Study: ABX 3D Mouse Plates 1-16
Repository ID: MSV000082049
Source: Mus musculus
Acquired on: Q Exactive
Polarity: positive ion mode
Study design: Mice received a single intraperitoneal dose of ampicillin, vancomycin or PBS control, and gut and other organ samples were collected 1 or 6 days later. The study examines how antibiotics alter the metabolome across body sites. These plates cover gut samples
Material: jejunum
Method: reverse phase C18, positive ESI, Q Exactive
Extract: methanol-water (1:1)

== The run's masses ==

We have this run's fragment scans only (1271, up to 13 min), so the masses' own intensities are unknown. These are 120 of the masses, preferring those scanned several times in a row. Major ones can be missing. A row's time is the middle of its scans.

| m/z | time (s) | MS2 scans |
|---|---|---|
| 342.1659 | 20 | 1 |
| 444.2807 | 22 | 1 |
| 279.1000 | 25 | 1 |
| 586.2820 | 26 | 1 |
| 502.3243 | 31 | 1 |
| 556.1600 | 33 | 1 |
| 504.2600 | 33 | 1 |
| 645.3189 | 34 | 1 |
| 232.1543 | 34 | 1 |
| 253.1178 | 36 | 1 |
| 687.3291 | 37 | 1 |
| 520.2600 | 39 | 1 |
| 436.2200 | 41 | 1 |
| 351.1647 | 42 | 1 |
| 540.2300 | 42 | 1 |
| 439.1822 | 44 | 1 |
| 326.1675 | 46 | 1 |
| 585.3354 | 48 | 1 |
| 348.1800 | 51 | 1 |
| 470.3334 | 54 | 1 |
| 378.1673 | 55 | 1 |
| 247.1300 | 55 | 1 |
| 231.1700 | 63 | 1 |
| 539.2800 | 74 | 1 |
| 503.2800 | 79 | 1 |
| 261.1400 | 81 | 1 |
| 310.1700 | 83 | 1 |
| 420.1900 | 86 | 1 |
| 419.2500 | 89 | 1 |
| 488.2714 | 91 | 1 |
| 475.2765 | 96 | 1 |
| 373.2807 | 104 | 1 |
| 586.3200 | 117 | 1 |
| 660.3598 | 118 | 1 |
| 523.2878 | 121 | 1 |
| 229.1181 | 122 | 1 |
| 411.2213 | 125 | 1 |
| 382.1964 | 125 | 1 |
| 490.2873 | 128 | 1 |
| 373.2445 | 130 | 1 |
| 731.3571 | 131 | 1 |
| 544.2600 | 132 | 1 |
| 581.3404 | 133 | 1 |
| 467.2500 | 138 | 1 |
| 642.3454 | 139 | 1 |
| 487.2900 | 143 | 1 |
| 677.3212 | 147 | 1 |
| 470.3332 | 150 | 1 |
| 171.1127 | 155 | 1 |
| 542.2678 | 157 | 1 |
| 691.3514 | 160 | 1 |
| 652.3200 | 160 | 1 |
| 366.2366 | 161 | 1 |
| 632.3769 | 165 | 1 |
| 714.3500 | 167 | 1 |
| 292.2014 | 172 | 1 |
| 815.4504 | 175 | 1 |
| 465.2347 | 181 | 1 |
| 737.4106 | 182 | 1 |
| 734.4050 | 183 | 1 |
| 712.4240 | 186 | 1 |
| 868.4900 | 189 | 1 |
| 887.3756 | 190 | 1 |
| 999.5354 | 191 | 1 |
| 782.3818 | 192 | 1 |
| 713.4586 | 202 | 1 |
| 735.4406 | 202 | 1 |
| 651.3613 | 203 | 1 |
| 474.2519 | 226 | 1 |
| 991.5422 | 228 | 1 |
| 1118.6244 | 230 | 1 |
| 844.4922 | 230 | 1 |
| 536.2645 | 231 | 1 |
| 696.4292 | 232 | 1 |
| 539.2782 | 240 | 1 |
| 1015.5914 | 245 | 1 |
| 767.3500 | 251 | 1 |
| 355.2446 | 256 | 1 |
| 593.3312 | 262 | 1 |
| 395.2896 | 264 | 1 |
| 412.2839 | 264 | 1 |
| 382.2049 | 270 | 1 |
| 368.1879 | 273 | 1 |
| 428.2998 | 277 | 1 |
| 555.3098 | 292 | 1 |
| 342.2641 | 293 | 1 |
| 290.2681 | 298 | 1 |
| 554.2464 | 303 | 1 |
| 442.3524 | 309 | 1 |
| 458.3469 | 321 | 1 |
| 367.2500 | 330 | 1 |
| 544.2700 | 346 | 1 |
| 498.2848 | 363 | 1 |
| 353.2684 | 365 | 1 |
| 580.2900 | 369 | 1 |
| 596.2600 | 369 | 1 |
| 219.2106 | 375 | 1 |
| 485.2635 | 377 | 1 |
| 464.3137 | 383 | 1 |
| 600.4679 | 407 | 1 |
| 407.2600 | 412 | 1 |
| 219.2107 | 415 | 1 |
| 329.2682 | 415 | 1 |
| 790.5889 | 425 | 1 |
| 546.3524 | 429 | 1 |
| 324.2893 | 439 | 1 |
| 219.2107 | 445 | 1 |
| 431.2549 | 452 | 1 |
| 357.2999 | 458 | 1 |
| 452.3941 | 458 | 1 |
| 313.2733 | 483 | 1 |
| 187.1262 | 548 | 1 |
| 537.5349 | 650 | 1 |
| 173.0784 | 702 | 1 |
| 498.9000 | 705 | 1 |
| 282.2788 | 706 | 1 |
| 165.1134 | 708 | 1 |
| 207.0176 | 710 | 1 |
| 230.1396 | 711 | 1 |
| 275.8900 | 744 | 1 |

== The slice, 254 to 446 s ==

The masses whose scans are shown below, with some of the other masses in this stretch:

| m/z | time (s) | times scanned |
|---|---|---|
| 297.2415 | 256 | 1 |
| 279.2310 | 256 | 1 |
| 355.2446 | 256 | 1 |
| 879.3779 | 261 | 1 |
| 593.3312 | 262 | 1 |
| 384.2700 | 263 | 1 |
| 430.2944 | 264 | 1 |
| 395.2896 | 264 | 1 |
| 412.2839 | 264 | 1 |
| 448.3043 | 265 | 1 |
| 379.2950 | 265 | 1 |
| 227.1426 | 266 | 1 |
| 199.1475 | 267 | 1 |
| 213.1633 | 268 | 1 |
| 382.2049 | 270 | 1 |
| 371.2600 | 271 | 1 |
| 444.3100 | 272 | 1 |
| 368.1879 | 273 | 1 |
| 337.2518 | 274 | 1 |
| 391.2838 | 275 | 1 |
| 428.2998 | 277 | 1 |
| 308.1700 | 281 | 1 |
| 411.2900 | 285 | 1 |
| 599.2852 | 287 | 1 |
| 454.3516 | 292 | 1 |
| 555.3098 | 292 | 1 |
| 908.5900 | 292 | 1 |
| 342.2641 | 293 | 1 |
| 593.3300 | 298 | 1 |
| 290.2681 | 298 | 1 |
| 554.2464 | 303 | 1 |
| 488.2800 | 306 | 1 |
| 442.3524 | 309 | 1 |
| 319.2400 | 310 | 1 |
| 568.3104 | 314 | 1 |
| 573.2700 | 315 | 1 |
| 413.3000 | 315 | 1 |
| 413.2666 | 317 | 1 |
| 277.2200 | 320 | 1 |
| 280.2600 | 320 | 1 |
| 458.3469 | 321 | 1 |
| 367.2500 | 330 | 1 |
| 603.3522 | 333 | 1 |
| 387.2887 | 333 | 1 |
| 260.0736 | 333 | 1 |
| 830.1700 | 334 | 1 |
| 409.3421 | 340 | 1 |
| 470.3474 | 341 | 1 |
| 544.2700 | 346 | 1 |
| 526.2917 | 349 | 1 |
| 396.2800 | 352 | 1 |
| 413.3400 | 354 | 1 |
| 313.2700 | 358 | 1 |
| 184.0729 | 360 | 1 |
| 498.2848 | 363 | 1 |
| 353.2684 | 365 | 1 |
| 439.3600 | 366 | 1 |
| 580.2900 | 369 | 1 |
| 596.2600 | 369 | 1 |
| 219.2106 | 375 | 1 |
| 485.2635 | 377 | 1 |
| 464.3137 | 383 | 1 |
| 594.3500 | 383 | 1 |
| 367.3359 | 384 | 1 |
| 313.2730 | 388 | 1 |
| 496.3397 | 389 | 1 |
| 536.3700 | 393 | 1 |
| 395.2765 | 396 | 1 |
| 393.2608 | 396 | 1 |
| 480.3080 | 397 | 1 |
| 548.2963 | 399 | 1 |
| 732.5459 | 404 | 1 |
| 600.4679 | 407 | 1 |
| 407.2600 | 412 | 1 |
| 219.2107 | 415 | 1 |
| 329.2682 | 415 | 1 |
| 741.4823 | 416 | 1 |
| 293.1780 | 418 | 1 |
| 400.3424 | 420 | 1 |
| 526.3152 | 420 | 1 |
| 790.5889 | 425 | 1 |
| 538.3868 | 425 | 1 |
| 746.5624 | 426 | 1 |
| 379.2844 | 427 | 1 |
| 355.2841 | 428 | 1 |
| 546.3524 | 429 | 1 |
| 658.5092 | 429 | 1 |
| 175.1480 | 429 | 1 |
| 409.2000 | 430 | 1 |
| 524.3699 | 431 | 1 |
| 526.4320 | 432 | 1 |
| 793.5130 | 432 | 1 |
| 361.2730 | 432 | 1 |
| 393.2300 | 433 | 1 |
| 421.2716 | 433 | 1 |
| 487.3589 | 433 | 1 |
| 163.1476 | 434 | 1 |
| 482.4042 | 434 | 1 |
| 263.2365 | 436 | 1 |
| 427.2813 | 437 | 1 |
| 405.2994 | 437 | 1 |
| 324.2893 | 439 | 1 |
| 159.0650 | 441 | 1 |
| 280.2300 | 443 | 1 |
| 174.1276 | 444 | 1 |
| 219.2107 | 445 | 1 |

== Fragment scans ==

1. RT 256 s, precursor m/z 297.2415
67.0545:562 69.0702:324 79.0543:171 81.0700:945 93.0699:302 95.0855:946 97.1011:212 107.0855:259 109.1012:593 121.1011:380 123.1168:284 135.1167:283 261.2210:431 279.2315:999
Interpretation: Composition C18H33O3+; not identified further.

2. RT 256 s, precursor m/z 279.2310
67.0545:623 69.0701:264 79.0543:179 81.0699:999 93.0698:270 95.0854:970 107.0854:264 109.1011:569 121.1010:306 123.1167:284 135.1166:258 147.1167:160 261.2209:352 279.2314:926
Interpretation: Composition C18H31O2+; not identified further.

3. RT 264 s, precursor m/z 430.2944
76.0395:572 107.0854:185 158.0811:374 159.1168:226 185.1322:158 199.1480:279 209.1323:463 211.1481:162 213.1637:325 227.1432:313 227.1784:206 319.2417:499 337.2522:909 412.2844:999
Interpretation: Composition C26H40NO4+; not identified further.

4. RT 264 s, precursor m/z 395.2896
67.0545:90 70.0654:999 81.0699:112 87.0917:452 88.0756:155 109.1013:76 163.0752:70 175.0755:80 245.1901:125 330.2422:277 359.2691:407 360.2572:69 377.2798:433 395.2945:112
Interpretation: C22H39N2O4+; most likely C22H38N2O4 as [M+H]+. No structure assigned.

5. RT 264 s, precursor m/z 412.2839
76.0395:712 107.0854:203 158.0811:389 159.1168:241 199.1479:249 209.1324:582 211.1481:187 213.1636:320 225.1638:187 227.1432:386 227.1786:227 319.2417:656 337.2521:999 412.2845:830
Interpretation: Composition C26H38NO3+; not identified further.

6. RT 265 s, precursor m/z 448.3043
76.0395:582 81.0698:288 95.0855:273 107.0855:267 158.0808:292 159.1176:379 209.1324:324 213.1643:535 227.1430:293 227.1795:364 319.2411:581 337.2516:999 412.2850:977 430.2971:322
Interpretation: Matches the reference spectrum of glycocholic acid. Formula C26H43NO6, ion [M+H-H2O]+, structure CC(CCC(=O)NCC(=O)O)C1CCC2C3C(O)CC4CC(O)CCC4(C)C3CC(O)C12C.

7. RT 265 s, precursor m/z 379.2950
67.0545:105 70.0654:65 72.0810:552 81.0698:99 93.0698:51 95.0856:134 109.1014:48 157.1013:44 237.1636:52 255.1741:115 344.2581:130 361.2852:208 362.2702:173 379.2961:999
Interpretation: C22H39N2O3+; most likely C22H38N2O3 as [M+H]+. No structure assigned.

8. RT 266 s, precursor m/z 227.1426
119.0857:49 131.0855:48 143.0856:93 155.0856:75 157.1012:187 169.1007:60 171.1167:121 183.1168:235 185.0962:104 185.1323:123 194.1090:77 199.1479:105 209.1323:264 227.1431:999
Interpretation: Composition C16H19O+; not identified further.

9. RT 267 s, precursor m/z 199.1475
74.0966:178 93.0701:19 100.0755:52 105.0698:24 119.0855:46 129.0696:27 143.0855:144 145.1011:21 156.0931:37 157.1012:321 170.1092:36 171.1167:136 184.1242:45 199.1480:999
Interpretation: Composition C15H19+; not identified further.

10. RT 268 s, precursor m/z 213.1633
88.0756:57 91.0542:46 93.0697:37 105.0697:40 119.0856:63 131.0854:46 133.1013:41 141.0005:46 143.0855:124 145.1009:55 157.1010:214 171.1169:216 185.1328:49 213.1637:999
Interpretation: Composition C16H21+; not identified further.

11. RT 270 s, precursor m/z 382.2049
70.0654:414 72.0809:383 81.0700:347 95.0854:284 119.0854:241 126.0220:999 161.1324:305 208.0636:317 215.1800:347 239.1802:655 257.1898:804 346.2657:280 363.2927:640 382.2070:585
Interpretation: Small ions: 161.1324 C12H17+, 95.0854 C7H11+, 81.0700 C6H9+, 72.0809 C4H10N+, 70.0654 C4H8N+. Formula candidates: C20H32NO4S+, score 0.60. Top candidate: [M+H]+ of C20H31NO4S. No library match. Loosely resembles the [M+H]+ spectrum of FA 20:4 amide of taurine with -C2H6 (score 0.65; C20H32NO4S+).

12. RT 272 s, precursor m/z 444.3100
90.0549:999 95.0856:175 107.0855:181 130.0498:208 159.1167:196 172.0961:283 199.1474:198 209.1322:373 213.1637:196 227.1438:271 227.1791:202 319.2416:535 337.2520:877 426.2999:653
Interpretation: [M+H-2H2O]+, C27H45NO6, CC(NC(=O)CCC(C)C1CCC2C3C(O)CC4CC(O)CCC4(C)C3CC(O)C12C)C(=O)O, Ala-CA [level 2] The spectrum does not separate it from Ala-aMCA (CC(NC(=O)CCC(C)C1CCC2C3C(O)C(O)C4CC(O)CCC4(C)C3CCC12C)C(=O)O).

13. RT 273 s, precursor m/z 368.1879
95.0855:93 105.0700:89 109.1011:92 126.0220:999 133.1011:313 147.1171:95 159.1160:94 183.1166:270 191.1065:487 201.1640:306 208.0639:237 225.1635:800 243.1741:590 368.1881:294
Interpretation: Small ions: 147.1171 C11H15+, 133.1011 C10H13+, 109.1011 C8H13+, 105.0700 C8H9+, 95.0855 C7H11+. Formula candidates: C19H30NO4S+, score 0.82. Top candidate: [M+H]+ of C19H29NO4S. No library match. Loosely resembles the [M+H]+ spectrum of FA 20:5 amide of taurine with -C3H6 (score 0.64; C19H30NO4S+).

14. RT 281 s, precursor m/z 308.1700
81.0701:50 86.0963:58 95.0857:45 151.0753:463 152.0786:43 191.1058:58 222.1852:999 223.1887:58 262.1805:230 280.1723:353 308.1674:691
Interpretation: Small ions: 86.0963 C5H12N+, 81.0701 C6H9+. No confident formula. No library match.

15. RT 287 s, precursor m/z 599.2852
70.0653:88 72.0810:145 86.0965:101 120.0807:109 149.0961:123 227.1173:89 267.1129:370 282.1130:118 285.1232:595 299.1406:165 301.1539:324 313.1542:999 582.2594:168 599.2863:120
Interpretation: C34H39N4O6+; most likely C34H38N4O6 as [M+H]+. No structure assigned.
Candidates for C34H38N4O6 [M+H]+, with the chance of each: C=CC1=C(C)C(=Cc2[nH]c(Cc3[nH]c(C=C4NC(=O)C(C)=C4C=C)c(C)c3CCC(=O)O)c(CCC(=O)OC)c2C)NC1=O 0.11; C=CC1=C(C)C(=O)NC1=Cc1[nH]c(Cc2[nH]c(C=C3NC(=O)C(C)=C3C=C)c(C)c2CCC(=O)OC)c(CCC(=O)O)c1C 0.05; C=CC1=C(C)C(=O)NC1=CC1=NC(C(C)c2[nH]c(C=C3NC(=O)C(C)=C3C=C)c(C)c2CCC(=O)O)C(CCC(=O)O)=C1C 0.05; other 0.79

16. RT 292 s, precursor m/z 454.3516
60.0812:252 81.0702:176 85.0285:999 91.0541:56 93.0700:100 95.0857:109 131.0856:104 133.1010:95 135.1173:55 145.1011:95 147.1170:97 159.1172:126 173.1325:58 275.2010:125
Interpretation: Fragments are those of a acylcarnitine. Mass fits CAR 19:2;O, C26H47NO5, as [M+H]+.

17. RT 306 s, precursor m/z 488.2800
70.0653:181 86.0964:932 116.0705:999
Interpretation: Tentative composition C26H43NNaO4S+. Another ion of the same compound would help confirm this.

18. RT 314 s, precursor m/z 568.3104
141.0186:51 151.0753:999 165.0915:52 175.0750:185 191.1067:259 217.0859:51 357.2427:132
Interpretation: C29H46NO10+; most likely C29H42O10 as [M+NH4]+. No structure assigned.

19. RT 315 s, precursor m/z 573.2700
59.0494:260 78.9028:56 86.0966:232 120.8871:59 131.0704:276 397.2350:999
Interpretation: Small ions: 131.0704 C6H11O3+, 86.0966 C5H12N+, 59.0494 C3H7O+. No confident formula. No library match.

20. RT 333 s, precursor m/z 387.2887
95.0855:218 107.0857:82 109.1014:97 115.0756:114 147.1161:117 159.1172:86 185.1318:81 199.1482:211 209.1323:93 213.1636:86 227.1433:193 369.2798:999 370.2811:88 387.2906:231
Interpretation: Best structure, with high confidence: Cholic Acid, Methyl Ester, COC(=O)CCC(C)C1CCC2C3C(O)CC4CC(O)CCC4(C)C3CC(O)C12C (C25H42O5, [M+H-2H2O]+). Class: Steroids and steroid derivatives.
Candidates for C25H42O5 [M+H-2H2O]+, with the chance of each: Cholic Acid, Methyl Ester, COC(=O)CCC(C)C1CCC2C3C(O)CC4CC(O)CCC4(C)C3CC(O)C12C 0.91; other 0.09

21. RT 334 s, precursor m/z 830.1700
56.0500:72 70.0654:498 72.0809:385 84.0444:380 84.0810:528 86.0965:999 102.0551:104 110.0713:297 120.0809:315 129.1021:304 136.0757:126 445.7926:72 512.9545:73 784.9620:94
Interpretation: Small ions: 86.0965 C5H12N+, 84.0810 C5H10N+, 84.0444 C4H6NO+, 72.0809 C4H10N+, 70.0654 C4H8N+. No confident formula. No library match.

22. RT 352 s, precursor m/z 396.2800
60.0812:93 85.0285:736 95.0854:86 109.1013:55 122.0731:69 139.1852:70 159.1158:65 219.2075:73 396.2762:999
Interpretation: Small ions: 109.1013 C8H13+, 95.0854 C7H11+, 85.0285 C4H5O2+, 60.0812 C3H10N+. No confident formula. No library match.

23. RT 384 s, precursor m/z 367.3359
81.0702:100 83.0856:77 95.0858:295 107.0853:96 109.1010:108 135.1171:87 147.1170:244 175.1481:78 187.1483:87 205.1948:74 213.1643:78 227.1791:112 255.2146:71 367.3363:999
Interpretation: Composition C27H43+; not identified further.
Candidates, with the chance of each: 7alpha-Hydroxycholesterol, CC(C)CCCC(C)C1CCC2C3C(O)C=C4CC(O)CCC4(C)C3CCC12C as [M+H-2H2O]+ 0.25; CC(C)CCCC(C)C1CCC2(O)C3CC=C4CC(O)CCC4(C)C3CCC12C as [M+H-2H2O]+ 0.14; CC(C)CCCC(C)C1CCC2C3=CC=C4CC=CCC4(C)C3CCC21C as [M+H]+ 0.11; 22R-hydroxycholesterol (LMST01010086), CC(C)CCC(O)C(C)C1CCC2C3CC=C4CC(O)CCC4(C)C3CCC12C as [M+H-2H2O]+ 0.09; other 0.41

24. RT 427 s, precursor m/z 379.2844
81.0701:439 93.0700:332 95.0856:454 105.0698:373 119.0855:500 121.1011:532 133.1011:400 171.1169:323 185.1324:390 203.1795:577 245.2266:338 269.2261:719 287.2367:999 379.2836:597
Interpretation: C23H39O4+; most likely C23H38O4 as [M+H]+. No structure assigned.

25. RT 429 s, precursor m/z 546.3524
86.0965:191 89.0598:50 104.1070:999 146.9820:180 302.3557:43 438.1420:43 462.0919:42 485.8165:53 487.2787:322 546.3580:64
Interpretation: Mass differences fit C3H9N to 487.2787. Tentatively the lipid LPC 18:0 (C26H54NO7P, [M+Na]+).

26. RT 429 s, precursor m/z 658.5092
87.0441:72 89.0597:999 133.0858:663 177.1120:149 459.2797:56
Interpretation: C33H72NO11+; most likely C33H68O11 as [M+NH4]+. No structure assigned.
Candidates for C33H68O11 [M+NH4]+, with the chance of each: C13-Alcohol-10-ethoxylate, CCCCCCCCCCCCCOCCOCCOCCOCCOCCOCCOCCOCCOCCOCCO 0.23; CCCCCCCCCCCC(C)OCCOCCOCCOCCOCCOCCOCCOCCOCCOCCO 0.20; CC(C)CCCCCCCCCCOCCOCCOCCOCCOCCOCCOCCOCCOCCOCCO 0.05; other 0.52

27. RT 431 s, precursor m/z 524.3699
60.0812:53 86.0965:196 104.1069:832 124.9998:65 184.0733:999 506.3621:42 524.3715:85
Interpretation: Elutes with scan 25, and the two masses fit one molecule, C26H54NO7P, as [M+Na]+ there and [M+H]+ here. LPC 18:0, C26H54NO7P, [M+H]+; lysophosphatidylcholine by its class-specific fragments. The spectrum gives chain length, not branching or attachment site.

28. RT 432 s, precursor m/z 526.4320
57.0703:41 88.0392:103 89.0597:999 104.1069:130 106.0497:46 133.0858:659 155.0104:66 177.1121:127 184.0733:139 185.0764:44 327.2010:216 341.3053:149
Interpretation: C27H60NO8+; most likely C27H56O8 as [M+NH4]+. No structure assigned.
Candidates for C27H56O8 [M+NH4]+, with the chance of each: CCCCCCCCCCCCCOCCOCCOCCOCCOCCOCCOCCO 0.22; CCCCCCCCCCCC(C)OCCOCCOCCOCCOCCOCCOCCO (in silico) 0.06; CC(C)CCCCCCCCCCOCCOCCOCCOCCOCCOCCOCCO 0.04; other 0.68

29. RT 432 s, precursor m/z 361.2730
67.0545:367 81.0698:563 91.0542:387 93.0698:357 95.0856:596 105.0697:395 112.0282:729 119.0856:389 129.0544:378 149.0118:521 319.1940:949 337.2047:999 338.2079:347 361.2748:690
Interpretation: Comes out with scan 24, and together they fit one molecule, C23H38O4, as [M+H]+ there and [M+H-H2O]+ here. That would make the ion C23H37O3+.

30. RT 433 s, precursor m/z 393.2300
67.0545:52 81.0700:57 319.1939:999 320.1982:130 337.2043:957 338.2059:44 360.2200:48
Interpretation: Small ions: 81.0700 C6H9+, 67.0545 C5H7+. Formula candidates: C22H34ClN2O2+, score 0.12. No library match.

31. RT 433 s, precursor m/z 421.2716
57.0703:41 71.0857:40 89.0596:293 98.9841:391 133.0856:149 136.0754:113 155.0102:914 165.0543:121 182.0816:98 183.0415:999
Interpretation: Tentative composition C21H42O6P+. Another ion of the same compound would help confirm this.

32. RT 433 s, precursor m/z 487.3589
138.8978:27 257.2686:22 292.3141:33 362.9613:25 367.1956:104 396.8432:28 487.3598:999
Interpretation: Composition C25H52NaO7+; not identified further. Another ion of the same compound would help confirm this.

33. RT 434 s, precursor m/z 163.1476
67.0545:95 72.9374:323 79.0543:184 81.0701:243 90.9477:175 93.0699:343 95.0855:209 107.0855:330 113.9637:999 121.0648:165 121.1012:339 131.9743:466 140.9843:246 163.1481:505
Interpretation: Mass differences fit C3H6 to 121.1012, C4H8 to 107.0855, C5H8 to 95.0855. Tentative composition C12H19+. Much of the strong signal is not assigned to this ion.

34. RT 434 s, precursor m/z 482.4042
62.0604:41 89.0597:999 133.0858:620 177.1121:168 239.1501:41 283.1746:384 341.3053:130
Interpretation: C25H56NO7+; most likely C25H52O7 as [M+NH4]+. No structure assigned.
Candidates for C25H52O7 [M+NH4]+, with the chance of each: CCCCCCCCCCCCCOCCOCCOCCOCCOCCOCCO 0.27; CCCCCCCCCCCC(C)OCCOCCOCCOCCOCCOCCO (in silico) 0.08; other 0.65

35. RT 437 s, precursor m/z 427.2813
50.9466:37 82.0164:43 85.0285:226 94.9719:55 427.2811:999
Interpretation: Tentatively the lipid MG 22:5 (C25H40O4, [M+Na]+). Another ion of the same compound would help confirm this.

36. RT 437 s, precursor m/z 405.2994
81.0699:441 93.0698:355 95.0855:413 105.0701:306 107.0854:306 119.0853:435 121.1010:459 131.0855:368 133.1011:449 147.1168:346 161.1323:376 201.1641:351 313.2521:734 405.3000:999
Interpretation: Elutes with scan 35, and the two masses fit one molecule, C25H40O4, as [M+Na]+ there and [M+H]+ here. So this ion is probably C25H41O4+.

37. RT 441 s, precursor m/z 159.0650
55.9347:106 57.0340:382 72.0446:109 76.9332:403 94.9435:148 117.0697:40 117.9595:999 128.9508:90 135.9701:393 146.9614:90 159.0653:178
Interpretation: C7H11O4+; most likely C7H10O4 as [M+H]+. No structure assigned.

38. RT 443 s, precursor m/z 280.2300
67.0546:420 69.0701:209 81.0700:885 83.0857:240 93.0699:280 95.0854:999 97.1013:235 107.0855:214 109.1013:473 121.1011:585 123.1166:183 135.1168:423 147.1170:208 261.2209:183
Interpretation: Small ions: 69.0701 C5H9+, 67.0546 C5H7+. No confident formula. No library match.

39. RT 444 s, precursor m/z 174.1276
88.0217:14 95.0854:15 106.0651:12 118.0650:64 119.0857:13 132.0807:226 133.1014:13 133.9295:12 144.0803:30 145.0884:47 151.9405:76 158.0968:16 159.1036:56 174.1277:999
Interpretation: Mass differences fit C3H6 to 132.0807, C4H8 to 118.0650. Likely 2,2,4-Trimethyl-1,2-dihydroquinoline, CC1=CC(C)(C)Nc2ccccc21 or a close isomer (C12H15N, [M+H]+).
Candidates for C12H15N [M+H]+, with the chance of each: 2,2,4-Trimethyl-1,2-dihydroquinoline, CC1=CC(C)(C)Nc2ccccc21 0.42; other 0.58

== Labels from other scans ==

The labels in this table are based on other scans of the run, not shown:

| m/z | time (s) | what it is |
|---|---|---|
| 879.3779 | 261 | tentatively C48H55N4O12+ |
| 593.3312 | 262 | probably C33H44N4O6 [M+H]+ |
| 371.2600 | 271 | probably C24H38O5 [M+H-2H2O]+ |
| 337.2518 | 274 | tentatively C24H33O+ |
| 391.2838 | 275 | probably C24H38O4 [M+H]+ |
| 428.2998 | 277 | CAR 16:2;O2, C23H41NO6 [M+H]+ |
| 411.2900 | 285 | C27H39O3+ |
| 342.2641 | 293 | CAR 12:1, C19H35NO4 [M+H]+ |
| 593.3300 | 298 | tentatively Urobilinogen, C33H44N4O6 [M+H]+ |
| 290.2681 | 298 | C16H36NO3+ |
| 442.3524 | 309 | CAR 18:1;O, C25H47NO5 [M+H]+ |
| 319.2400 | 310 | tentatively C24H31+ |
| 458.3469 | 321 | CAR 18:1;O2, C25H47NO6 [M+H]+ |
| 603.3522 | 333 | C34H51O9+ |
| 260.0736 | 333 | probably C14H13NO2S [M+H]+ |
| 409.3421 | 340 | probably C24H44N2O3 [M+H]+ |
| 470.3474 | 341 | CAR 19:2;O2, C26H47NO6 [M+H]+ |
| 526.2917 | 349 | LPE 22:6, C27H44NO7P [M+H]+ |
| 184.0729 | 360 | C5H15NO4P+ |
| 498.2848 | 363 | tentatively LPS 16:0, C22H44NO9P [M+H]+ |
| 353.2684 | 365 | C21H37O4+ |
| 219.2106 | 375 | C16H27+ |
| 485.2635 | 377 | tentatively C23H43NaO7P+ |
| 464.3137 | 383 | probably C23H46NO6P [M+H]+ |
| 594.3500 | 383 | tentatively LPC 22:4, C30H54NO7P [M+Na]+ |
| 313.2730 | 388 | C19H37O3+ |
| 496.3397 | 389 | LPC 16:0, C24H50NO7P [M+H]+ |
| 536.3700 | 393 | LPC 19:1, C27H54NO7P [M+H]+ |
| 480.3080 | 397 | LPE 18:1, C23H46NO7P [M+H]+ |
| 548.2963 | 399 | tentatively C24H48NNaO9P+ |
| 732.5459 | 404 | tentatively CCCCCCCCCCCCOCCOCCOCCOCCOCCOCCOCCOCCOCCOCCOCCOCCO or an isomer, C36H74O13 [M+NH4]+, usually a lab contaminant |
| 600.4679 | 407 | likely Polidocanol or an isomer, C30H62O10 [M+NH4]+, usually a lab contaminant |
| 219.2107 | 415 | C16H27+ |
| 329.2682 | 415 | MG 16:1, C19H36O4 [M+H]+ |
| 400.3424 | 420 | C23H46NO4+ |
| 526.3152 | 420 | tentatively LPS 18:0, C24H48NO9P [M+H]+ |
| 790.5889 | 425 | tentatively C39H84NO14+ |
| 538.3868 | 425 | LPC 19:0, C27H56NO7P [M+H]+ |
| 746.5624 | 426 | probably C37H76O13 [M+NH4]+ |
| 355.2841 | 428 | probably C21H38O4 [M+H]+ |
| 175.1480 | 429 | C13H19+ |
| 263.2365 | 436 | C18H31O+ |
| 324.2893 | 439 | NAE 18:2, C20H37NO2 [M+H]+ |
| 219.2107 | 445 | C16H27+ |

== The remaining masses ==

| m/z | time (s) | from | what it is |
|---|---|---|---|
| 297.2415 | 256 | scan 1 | C18H33O3+ |
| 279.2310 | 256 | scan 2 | C18H31O2+ |
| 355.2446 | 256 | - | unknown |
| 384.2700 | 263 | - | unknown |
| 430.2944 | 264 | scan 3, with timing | probably [M+H-2H2O]+ of the molecule that gives 448.3043 (putatively glycocholic acid) |
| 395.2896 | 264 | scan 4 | probably C22H38N2O4 [M+H]+ |
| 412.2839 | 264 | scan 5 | C26H38NO3+ |
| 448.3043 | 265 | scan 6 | putatively glycocholic acid, C26H43NO6 [M+H-H2O]+ |
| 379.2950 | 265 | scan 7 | probably C22H38N2O3 [M+H]+ |
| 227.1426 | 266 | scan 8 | C16H19O+ |
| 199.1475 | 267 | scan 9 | C15H19+ |
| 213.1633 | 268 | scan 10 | C16H21+ |
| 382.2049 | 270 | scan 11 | unknown |
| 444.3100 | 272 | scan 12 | putatively Ala-CA or an isomer, C27H45NO6 [M+H-2H2O]+ |
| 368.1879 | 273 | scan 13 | unknown |
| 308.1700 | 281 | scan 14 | unknown |
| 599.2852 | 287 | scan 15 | probably C34H38N4O6 [M+H]+ |
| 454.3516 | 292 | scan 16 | CAR 19:2;O, C26H47NO5 [M+H]+ |
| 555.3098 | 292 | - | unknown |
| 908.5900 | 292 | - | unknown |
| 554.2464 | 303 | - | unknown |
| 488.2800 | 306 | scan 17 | tentatively C26H43NNaO4S+ |
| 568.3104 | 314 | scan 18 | probably C29H42O10 [M+NH4]+ |
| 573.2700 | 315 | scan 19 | unknown |
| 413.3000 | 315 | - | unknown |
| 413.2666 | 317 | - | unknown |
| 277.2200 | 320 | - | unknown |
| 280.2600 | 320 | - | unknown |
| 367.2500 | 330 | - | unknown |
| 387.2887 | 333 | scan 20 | Cholic Acid, Methyl Ester, C25H42O5 [M+H-2H2O]+ |
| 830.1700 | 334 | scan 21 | unknown |
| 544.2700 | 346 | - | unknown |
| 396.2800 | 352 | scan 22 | unknown |
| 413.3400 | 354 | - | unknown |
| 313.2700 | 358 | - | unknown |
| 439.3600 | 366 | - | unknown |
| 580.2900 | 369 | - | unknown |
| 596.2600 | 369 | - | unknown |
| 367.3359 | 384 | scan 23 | C27H43+ |
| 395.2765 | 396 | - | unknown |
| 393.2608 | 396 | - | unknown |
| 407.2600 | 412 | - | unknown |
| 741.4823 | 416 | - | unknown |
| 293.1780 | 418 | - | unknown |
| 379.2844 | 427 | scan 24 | probably C23H38O4 [M+H]+ |
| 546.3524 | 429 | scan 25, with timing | probably [M+Na]+ of the molecule that gives 524.3699 (LPC 18:0) |
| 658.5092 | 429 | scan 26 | probably C33H68O11 [M+NH4]+ |
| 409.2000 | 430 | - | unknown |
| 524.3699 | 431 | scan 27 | LPC 18:0, C26H54NO7P [M+H]+ |
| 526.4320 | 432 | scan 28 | probably C27H56O8 [M+NH4]+ |
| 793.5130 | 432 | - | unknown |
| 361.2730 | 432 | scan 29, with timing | probably [M+H-H2O]+ of the molecule that gives 379.2844 (C23H38O4) |
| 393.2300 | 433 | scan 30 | unknown |
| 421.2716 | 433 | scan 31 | tentatively C21H42O6P+ |
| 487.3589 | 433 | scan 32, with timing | probably [M+Na]+ of the molecule that gives 482.4042 (C25H52O7) |
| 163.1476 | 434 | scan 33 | tentatively C12H19+ (the spectrum may be mixed) |
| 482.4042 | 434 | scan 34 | probably C25H52O7 [M+NH4]+ |
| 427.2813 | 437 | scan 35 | tentatively MG 22:5, C25H40O4 [M+Na]+ |
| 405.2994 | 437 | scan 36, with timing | probably [M+H]+ of the molecule that gives 427.2813 (tentatively MG 22:5) |
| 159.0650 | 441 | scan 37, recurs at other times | probably C7H10O4 [M+H]+ (perhaps background, or a peak's tail) |
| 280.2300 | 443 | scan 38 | unknown |
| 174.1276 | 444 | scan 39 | likely 2,2,4-Trimethyl-1,2-dihydroquinoline or an isomer, C12H15N [M+H]+, usually a lab contaminant |

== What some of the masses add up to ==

- At 265 s, 2 masses probably come from one molecule, putatively glycocholic acid (C26H43NO6): 448.3043 [M+H-H2O]+ and 430.2944 [M+H-2H2O]+.
- At 427 s, 2 masses probably come from one molecule, C23H38O4: 379.2844 [M+H]+ and 361.2730 [M+H-H2O]+.
- At 431 s, 2 masses probably come from one molecule, LPC 18:0 (C26H54NO7P): 524.3699 [M+H]+ and 546.3524 [M+Na]+.
- At 434 s, 2 masses probably come from one molecule, C25H52O7: 482.4042 [M+NH4]+ and 487.3589 [M+Na]+.
- At 437 s, 2 masses probably come from one molecule, tentatively MG 22:5 (C25H40O4): 427.2813 [M+Na]+ and 405.2994 [M+H]+.